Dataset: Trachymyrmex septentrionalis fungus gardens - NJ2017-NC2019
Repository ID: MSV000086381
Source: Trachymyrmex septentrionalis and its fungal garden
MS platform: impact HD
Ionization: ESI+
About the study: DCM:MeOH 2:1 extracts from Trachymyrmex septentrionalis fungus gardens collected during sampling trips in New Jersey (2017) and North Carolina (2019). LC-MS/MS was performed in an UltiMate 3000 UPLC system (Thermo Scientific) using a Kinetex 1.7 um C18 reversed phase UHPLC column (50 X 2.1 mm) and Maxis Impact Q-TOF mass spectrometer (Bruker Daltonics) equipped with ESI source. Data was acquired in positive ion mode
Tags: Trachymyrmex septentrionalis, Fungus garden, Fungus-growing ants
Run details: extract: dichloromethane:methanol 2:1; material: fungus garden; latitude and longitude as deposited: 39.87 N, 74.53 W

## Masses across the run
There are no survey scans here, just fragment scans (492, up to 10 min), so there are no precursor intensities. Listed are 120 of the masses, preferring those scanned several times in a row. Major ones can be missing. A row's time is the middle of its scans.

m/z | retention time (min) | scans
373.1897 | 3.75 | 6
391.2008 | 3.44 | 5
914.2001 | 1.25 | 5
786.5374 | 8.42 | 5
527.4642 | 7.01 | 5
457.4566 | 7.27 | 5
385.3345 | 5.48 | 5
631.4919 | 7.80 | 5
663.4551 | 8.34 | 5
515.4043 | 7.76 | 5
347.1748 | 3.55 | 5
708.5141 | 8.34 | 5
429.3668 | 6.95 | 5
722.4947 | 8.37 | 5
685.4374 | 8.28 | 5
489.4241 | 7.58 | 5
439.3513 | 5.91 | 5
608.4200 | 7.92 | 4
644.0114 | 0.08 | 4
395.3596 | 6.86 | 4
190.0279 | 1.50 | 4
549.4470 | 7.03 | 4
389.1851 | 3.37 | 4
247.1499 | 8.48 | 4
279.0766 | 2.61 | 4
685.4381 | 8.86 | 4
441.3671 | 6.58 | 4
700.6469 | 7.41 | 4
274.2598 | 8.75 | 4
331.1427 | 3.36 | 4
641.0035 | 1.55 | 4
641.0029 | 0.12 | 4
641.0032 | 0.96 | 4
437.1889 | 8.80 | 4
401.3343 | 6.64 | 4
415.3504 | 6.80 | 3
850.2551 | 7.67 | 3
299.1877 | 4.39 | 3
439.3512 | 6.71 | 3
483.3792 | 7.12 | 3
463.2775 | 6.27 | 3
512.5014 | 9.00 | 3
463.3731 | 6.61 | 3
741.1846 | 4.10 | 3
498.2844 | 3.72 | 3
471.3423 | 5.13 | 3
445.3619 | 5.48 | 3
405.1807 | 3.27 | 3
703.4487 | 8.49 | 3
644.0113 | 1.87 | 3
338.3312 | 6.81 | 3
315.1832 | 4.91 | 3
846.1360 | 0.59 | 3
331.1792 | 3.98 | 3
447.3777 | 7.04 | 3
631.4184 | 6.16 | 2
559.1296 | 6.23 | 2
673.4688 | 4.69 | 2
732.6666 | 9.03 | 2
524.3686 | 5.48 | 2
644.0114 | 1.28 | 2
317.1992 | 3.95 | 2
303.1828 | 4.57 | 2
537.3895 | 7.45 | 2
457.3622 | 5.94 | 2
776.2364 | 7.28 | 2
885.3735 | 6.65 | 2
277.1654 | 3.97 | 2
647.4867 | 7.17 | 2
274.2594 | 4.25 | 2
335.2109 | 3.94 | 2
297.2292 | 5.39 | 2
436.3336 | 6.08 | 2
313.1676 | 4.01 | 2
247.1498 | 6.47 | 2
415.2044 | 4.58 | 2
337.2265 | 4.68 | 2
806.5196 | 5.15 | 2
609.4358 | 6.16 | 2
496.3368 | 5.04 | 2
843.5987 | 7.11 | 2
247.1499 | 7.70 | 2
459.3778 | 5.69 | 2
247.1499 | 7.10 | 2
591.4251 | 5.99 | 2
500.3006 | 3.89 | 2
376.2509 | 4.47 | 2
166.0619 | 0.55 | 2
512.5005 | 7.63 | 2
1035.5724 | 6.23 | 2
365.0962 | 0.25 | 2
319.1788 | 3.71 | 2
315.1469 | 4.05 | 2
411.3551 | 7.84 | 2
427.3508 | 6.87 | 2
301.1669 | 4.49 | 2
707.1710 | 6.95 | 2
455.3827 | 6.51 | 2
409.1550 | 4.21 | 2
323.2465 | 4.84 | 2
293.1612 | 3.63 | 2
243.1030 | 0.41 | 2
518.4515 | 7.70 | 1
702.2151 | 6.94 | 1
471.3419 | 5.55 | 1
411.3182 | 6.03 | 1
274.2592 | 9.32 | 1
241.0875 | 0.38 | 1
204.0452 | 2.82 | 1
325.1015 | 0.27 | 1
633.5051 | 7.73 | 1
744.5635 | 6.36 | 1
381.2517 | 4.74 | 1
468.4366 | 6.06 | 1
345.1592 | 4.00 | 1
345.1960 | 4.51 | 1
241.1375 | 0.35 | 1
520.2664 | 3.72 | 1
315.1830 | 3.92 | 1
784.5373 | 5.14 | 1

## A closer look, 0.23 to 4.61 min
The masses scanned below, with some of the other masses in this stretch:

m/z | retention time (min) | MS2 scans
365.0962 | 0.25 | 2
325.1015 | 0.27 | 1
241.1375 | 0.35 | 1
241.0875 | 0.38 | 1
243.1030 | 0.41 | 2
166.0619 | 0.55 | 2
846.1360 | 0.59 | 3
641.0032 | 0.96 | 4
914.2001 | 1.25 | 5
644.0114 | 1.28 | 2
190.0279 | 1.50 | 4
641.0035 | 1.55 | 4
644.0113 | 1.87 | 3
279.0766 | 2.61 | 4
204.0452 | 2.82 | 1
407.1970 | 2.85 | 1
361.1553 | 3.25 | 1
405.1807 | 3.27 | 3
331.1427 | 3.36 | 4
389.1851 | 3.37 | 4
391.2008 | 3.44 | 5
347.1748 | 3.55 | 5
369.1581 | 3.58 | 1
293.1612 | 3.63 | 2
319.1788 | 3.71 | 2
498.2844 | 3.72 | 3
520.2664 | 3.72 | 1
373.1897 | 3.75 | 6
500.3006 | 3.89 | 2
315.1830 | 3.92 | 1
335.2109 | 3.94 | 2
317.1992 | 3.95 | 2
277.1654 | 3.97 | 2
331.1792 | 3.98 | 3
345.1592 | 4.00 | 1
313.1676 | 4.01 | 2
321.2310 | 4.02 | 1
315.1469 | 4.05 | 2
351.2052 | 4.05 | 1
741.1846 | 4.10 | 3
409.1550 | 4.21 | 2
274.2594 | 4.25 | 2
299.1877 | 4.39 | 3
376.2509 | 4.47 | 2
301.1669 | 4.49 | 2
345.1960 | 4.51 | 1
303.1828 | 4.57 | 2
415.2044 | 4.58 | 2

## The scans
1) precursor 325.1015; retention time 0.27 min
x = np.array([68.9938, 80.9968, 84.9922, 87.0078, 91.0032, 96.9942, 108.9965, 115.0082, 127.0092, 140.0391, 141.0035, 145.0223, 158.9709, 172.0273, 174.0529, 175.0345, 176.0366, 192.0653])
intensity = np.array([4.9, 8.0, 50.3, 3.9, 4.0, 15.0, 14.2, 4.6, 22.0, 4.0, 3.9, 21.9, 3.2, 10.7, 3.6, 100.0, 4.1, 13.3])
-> Candidate ion formulas, none certain: C12H18N2NaO7+ 0.17. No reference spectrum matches.

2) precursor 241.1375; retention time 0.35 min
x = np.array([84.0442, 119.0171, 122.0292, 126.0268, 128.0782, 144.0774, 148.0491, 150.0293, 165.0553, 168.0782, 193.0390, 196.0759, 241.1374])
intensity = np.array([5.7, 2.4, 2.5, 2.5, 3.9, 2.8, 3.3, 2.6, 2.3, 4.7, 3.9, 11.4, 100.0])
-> Fragments with one fitting formula: 84.0442 C4H6NO+. Commonly read as 84.0442 (glutamate or glutamine fragment), though other structures fit. No formula scored well. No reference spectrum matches.

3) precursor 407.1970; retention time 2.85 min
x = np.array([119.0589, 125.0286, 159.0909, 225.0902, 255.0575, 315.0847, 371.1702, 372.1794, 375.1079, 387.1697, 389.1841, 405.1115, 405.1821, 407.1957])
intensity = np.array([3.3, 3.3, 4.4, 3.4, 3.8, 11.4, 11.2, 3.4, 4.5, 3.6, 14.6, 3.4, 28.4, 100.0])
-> Best ion formula, uncertain: C24H27N2O4+.

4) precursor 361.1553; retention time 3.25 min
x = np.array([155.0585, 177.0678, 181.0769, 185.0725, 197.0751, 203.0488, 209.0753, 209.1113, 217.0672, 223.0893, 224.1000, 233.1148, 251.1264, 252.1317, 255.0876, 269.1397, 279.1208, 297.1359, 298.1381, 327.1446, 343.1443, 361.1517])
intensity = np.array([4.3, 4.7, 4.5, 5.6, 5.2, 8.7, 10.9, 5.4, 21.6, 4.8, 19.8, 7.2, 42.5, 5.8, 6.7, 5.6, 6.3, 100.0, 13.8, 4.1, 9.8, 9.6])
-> C19H22FN2O4+; most likely C19H21FN2O4 as [M+H]+. No structure assigned. A better scan would help confirm this.
Peak assignments:
  177.0678 = C6H10FN2O3+
  185.0725 = C8H10FN2O2+
  197.0751 = C14H10F+
  209.0753 = C15H10F+
  224.1000 = C16H13F+•
  297.1359 = C18H19NO3+•
  343.1443 = C19H20FN2O3+
  361.1517 = C19H22FN2O4+ (precursor)
Structure candidates for C19H21FN2O4 [M+H]+, most likely first:
  nadifloxacin, CC1CCc2c(N3CCC(O)CC3)c(F)cc3c(=O)c(C(=O)O)cn1c23 25%
  CC1C(=O)Cc2c(N3CCC(O)CC3)c(F)cc3c2N1C=CC3C(=O)O 5%
  other 70%

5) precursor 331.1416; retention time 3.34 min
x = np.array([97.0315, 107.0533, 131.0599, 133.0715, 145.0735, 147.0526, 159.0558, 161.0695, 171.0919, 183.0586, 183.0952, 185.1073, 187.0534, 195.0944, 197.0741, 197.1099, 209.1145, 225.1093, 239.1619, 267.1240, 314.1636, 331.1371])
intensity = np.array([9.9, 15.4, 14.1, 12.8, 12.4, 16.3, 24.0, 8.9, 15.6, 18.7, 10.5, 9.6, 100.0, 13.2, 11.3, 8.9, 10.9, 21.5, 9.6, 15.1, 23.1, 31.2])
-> Neutral losses: CH2O2 + H2O to 267.1240. Fragments with one fitting formula: 171.0919 C11H11N2+, 131.0599 C8H7N2+. No formula scored well. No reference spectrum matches.

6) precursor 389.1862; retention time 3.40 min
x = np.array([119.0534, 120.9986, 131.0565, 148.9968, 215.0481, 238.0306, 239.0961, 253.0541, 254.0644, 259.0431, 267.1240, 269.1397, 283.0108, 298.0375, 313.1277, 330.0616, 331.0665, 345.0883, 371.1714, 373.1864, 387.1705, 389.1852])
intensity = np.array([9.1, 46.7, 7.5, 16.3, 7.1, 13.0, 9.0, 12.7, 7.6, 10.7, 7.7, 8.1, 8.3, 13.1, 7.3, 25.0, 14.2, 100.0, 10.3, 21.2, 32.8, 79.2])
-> Best ion formula, uncertain: C24H25N2O3+. A better scan would help confirm this. Some main peaks are unassigned, so the spectrum may be mixed.

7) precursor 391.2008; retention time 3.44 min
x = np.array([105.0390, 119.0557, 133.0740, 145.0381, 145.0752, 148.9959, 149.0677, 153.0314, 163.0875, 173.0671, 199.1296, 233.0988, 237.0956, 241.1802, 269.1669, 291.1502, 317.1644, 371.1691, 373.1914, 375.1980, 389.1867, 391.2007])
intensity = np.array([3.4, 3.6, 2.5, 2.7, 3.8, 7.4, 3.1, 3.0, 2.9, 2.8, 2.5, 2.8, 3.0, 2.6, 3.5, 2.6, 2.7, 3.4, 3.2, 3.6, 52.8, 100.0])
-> Best ion formula, uncertain: C24H27N2O3+. A better scan would help confirm this.

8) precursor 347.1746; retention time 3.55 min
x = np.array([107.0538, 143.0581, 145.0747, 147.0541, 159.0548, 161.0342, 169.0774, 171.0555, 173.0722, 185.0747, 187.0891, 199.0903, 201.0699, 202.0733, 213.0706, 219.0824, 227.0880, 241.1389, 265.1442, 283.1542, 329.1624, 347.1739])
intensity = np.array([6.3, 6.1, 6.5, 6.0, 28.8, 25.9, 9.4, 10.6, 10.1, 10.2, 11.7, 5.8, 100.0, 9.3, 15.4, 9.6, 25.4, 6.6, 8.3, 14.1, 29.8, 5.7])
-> Neutral losses: H2O to 329.1624. Fragments with one fitting formula: 161.0342 C8H5N2O2+, 159.0548 C9H7N2O+. No formula scored well. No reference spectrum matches.

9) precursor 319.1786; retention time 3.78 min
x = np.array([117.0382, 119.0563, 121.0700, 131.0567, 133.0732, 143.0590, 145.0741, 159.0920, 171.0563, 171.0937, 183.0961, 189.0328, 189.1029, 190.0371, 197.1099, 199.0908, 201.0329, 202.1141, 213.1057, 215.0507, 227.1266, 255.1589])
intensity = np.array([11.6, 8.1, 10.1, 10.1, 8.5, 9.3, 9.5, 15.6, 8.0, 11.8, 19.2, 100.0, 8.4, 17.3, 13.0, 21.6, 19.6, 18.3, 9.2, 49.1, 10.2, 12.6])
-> Fragments with one fitting formula: 159.0920 C10H11N2+. Commonly read as 159.0920 (tryptophan immonium), though other structures fit. No formula scored well. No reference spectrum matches.

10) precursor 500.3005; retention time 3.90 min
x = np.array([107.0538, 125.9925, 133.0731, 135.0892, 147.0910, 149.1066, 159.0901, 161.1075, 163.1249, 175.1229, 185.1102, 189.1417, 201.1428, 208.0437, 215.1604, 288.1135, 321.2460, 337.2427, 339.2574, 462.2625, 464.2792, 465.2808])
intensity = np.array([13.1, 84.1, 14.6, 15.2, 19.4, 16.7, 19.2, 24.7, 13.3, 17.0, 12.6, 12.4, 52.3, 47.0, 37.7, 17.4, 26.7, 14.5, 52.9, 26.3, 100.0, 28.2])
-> Neutral losses: 2 H2O to 464.2792. Fragments with one fitting formula: 161.1075 C10H13N2+. No formula scored well. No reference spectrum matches.

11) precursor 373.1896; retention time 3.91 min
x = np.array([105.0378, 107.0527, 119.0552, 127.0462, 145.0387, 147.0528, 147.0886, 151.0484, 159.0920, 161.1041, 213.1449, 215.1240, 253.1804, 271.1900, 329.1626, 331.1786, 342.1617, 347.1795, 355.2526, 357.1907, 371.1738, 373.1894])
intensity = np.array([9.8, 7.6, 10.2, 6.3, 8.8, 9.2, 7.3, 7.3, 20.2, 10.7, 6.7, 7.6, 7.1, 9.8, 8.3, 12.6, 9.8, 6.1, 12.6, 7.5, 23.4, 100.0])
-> Best ion formula, uncertain: C22H26N2NaO2+. This ion alone may not settle the call.

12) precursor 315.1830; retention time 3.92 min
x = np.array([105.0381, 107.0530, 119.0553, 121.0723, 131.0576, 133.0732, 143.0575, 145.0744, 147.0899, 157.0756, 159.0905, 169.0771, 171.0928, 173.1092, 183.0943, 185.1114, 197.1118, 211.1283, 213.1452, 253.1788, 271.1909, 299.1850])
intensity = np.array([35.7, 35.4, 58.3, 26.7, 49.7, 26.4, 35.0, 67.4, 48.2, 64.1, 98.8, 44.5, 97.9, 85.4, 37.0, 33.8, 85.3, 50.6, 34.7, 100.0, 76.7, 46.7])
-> Fragments with one fitting formula: 157.0756 C10H9N2+. No formula scored well. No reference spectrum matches.

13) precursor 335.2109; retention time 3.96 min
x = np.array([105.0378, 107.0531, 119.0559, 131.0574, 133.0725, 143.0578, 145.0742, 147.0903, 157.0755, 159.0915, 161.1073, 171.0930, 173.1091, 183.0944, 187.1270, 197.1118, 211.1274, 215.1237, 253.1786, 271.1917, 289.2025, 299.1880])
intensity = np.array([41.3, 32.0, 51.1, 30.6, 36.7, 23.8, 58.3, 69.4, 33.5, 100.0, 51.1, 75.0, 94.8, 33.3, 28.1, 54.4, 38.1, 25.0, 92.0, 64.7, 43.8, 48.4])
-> Neutral losses: 2 H2O to 299.1880. Fragments with one fitting formula: 161.1073 C10H13N2+, 159.0915 C10H11N2+, 157.0755 C10H9N2+. Commonly read as 159.0915 (tryptophan immonium), though other structures fit. No formula scored well. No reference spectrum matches.

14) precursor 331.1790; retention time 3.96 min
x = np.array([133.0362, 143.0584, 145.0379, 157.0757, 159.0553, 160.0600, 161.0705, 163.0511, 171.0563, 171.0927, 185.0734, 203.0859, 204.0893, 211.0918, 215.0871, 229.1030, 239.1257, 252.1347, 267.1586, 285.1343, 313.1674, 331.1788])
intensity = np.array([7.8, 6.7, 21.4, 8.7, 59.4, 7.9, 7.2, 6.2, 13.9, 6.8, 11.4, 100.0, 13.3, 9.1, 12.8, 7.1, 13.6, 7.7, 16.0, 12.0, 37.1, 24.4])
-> Neutral losses: H2O to 313.1674. Candidate ion formulas, none certain: C15H28N2O4P+ 0.65; C20H24N2NaO+ 0.09. Top candidate: [M+H]+ of C15H27N2O4P. If C15H28N2O4P+: peaks explained: 313.1674 C15H26N2O3P+, 161.0705 C9H9N2O+, 159.0553 C9H7N2O+, 157.0757 C10H9N2+, 143.0584 C2H12N2O3P+. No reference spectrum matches.

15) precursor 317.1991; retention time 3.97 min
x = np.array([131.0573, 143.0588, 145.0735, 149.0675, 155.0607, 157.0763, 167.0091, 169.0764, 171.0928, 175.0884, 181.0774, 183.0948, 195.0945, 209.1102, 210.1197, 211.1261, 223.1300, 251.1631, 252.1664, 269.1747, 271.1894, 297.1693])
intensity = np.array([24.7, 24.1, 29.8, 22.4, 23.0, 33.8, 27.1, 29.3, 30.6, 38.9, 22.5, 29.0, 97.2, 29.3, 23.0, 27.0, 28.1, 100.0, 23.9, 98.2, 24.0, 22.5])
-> Fragments with one fitting formula: 169.0764 C11H9N2+, 157.0763 C10H9N2+, 155.0607 C10H7N2+. No formula scored well. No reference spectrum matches.

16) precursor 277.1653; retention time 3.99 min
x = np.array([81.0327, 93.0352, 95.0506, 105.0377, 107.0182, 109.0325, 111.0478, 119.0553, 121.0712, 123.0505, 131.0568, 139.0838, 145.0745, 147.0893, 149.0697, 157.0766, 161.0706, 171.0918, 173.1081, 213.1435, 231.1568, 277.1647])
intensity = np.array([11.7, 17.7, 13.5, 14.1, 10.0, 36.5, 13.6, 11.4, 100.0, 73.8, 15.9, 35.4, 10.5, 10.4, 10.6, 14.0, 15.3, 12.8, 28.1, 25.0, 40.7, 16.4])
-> Fragments with one fitting formula: 171.0918 C11H11N2+, 161.0706 C9H9N2O+. No formula scored well. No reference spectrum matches.

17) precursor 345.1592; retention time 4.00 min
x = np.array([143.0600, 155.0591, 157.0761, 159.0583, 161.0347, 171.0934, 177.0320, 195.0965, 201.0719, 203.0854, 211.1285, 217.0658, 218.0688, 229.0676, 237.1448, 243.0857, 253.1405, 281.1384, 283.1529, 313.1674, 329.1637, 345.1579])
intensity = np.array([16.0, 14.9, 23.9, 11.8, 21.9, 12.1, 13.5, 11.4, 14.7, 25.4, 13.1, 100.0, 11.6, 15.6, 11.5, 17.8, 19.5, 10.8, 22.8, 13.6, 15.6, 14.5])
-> Fragments with one fitting formula: 157.0761 C10H9N2+, 143.0600 C9H7N2+. No formula scored well. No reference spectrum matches.

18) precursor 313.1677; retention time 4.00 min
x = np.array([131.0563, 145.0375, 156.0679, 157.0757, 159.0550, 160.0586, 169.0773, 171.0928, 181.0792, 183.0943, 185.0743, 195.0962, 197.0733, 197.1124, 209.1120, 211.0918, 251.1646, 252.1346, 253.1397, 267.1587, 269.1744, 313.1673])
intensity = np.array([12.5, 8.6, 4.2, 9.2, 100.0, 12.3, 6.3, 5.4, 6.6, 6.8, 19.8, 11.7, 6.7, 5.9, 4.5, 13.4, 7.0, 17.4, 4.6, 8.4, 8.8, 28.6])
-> Fragments with one fitting formula: 157.0757 C10H9N2+. Candidate ion formulas, none certain: C15H26N2O3P+ 0.13. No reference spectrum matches.

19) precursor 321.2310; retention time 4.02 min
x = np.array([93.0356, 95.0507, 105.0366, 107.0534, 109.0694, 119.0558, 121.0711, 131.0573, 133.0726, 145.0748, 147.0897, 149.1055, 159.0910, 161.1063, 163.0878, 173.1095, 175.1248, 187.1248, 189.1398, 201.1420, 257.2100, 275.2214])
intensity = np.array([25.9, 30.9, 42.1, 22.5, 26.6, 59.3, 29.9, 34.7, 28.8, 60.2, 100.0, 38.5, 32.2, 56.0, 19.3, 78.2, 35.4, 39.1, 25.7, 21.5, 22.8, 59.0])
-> No formula scored well. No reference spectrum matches.

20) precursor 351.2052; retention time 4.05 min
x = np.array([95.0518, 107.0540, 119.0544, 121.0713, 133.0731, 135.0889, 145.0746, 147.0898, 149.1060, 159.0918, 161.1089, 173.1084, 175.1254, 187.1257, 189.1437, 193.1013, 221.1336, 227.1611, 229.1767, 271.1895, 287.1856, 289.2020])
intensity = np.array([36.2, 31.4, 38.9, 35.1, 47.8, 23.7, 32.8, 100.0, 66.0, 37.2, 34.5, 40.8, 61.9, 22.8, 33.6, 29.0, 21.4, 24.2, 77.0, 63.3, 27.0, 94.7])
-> Best ion formula, uncertain: C22H27N2O2+. Some main peaks are unassigned, so the spectrum may be mixed.

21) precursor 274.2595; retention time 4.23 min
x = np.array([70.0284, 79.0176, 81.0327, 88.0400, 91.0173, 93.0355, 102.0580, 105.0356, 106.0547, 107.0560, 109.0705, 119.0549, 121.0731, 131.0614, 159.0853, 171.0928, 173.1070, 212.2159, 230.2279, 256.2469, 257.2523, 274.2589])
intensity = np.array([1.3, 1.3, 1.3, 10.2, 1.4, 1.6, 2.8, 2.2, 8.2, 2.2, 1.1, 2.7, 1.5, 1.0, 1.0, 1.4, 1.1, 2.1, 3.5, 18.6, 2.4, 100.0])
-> Fragments with one fitting formula: 70.0284 C3H4NO+. No formula scored well. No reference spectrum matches.

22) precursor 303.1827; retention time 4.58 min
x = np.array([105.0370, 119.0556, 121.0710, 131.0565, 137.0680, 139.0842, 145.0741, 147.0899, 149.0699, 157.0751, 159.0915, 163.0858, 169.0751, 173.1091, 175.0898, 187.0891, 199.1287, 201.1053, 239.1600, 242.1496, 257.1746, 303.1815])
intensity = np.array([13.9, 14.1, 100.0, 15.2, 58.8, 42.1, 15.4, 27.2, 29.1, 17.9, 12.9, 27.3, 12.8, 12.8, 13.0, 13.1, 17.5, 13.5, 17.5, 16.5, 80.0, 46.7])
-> Fragments with one fitting formula: 159.0915 C10H11N2+. No formula scored well. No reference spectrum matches.

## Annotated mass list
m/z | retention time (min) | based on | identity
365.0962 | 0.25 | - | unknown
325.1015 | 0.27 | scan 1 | unknown
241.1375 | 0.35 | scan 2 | unknown
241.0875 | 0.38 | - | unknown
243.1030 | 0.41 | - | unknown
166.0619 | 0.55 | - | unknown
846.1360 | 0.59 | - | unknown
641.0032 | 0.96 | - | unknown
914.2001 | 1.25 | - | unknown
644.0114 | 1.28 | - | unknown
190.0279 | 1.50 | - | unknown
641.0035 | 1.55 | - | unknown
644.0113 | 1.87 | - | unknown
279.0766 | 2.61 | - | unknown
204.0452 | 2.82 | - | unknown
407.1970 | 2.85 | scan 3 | tentatively C24H27N2O4+
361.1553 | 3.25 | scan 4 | probably C19H21FN2O4 [M+H]+
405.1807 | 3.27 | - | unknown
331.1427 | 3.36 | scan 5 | unknown
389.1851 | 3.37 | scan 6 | tentatively C24H25N2O3+ (the spectrum may be mixed)
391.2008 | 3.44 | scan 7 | tentatively C24H27N2O3+
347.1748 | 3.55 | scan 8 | unknown
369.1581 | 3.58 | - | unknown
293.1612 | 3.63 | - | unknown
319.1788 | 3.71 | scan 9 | unknown
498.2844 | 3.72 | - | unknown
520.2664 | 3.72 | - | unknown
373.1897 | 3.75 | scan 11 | tentatively C22H26N2NaO2+
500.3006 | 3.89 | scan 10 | unknown
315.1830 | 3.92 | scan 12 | unknown
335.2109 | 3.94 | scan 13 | unknown
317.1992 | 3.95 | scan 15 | unknown
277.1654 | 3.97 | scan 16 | unknown
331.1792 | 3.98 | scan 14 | unknown
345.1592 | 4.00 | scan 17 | unknown
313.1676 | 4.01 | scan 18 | unknown
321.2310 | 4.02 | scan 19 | unknown
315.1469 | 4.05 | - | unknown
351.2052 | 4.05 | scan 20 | tentatively C22H27N2O2+ (the spectrum may be mixed)
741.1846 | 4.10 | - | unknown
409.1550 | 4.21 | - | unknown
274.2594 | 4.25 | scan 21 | unknown
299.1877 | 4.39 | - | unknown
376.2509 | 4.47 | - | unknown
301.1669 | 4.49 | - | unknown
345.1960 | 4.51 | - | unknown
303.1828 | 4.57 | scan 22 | unknown
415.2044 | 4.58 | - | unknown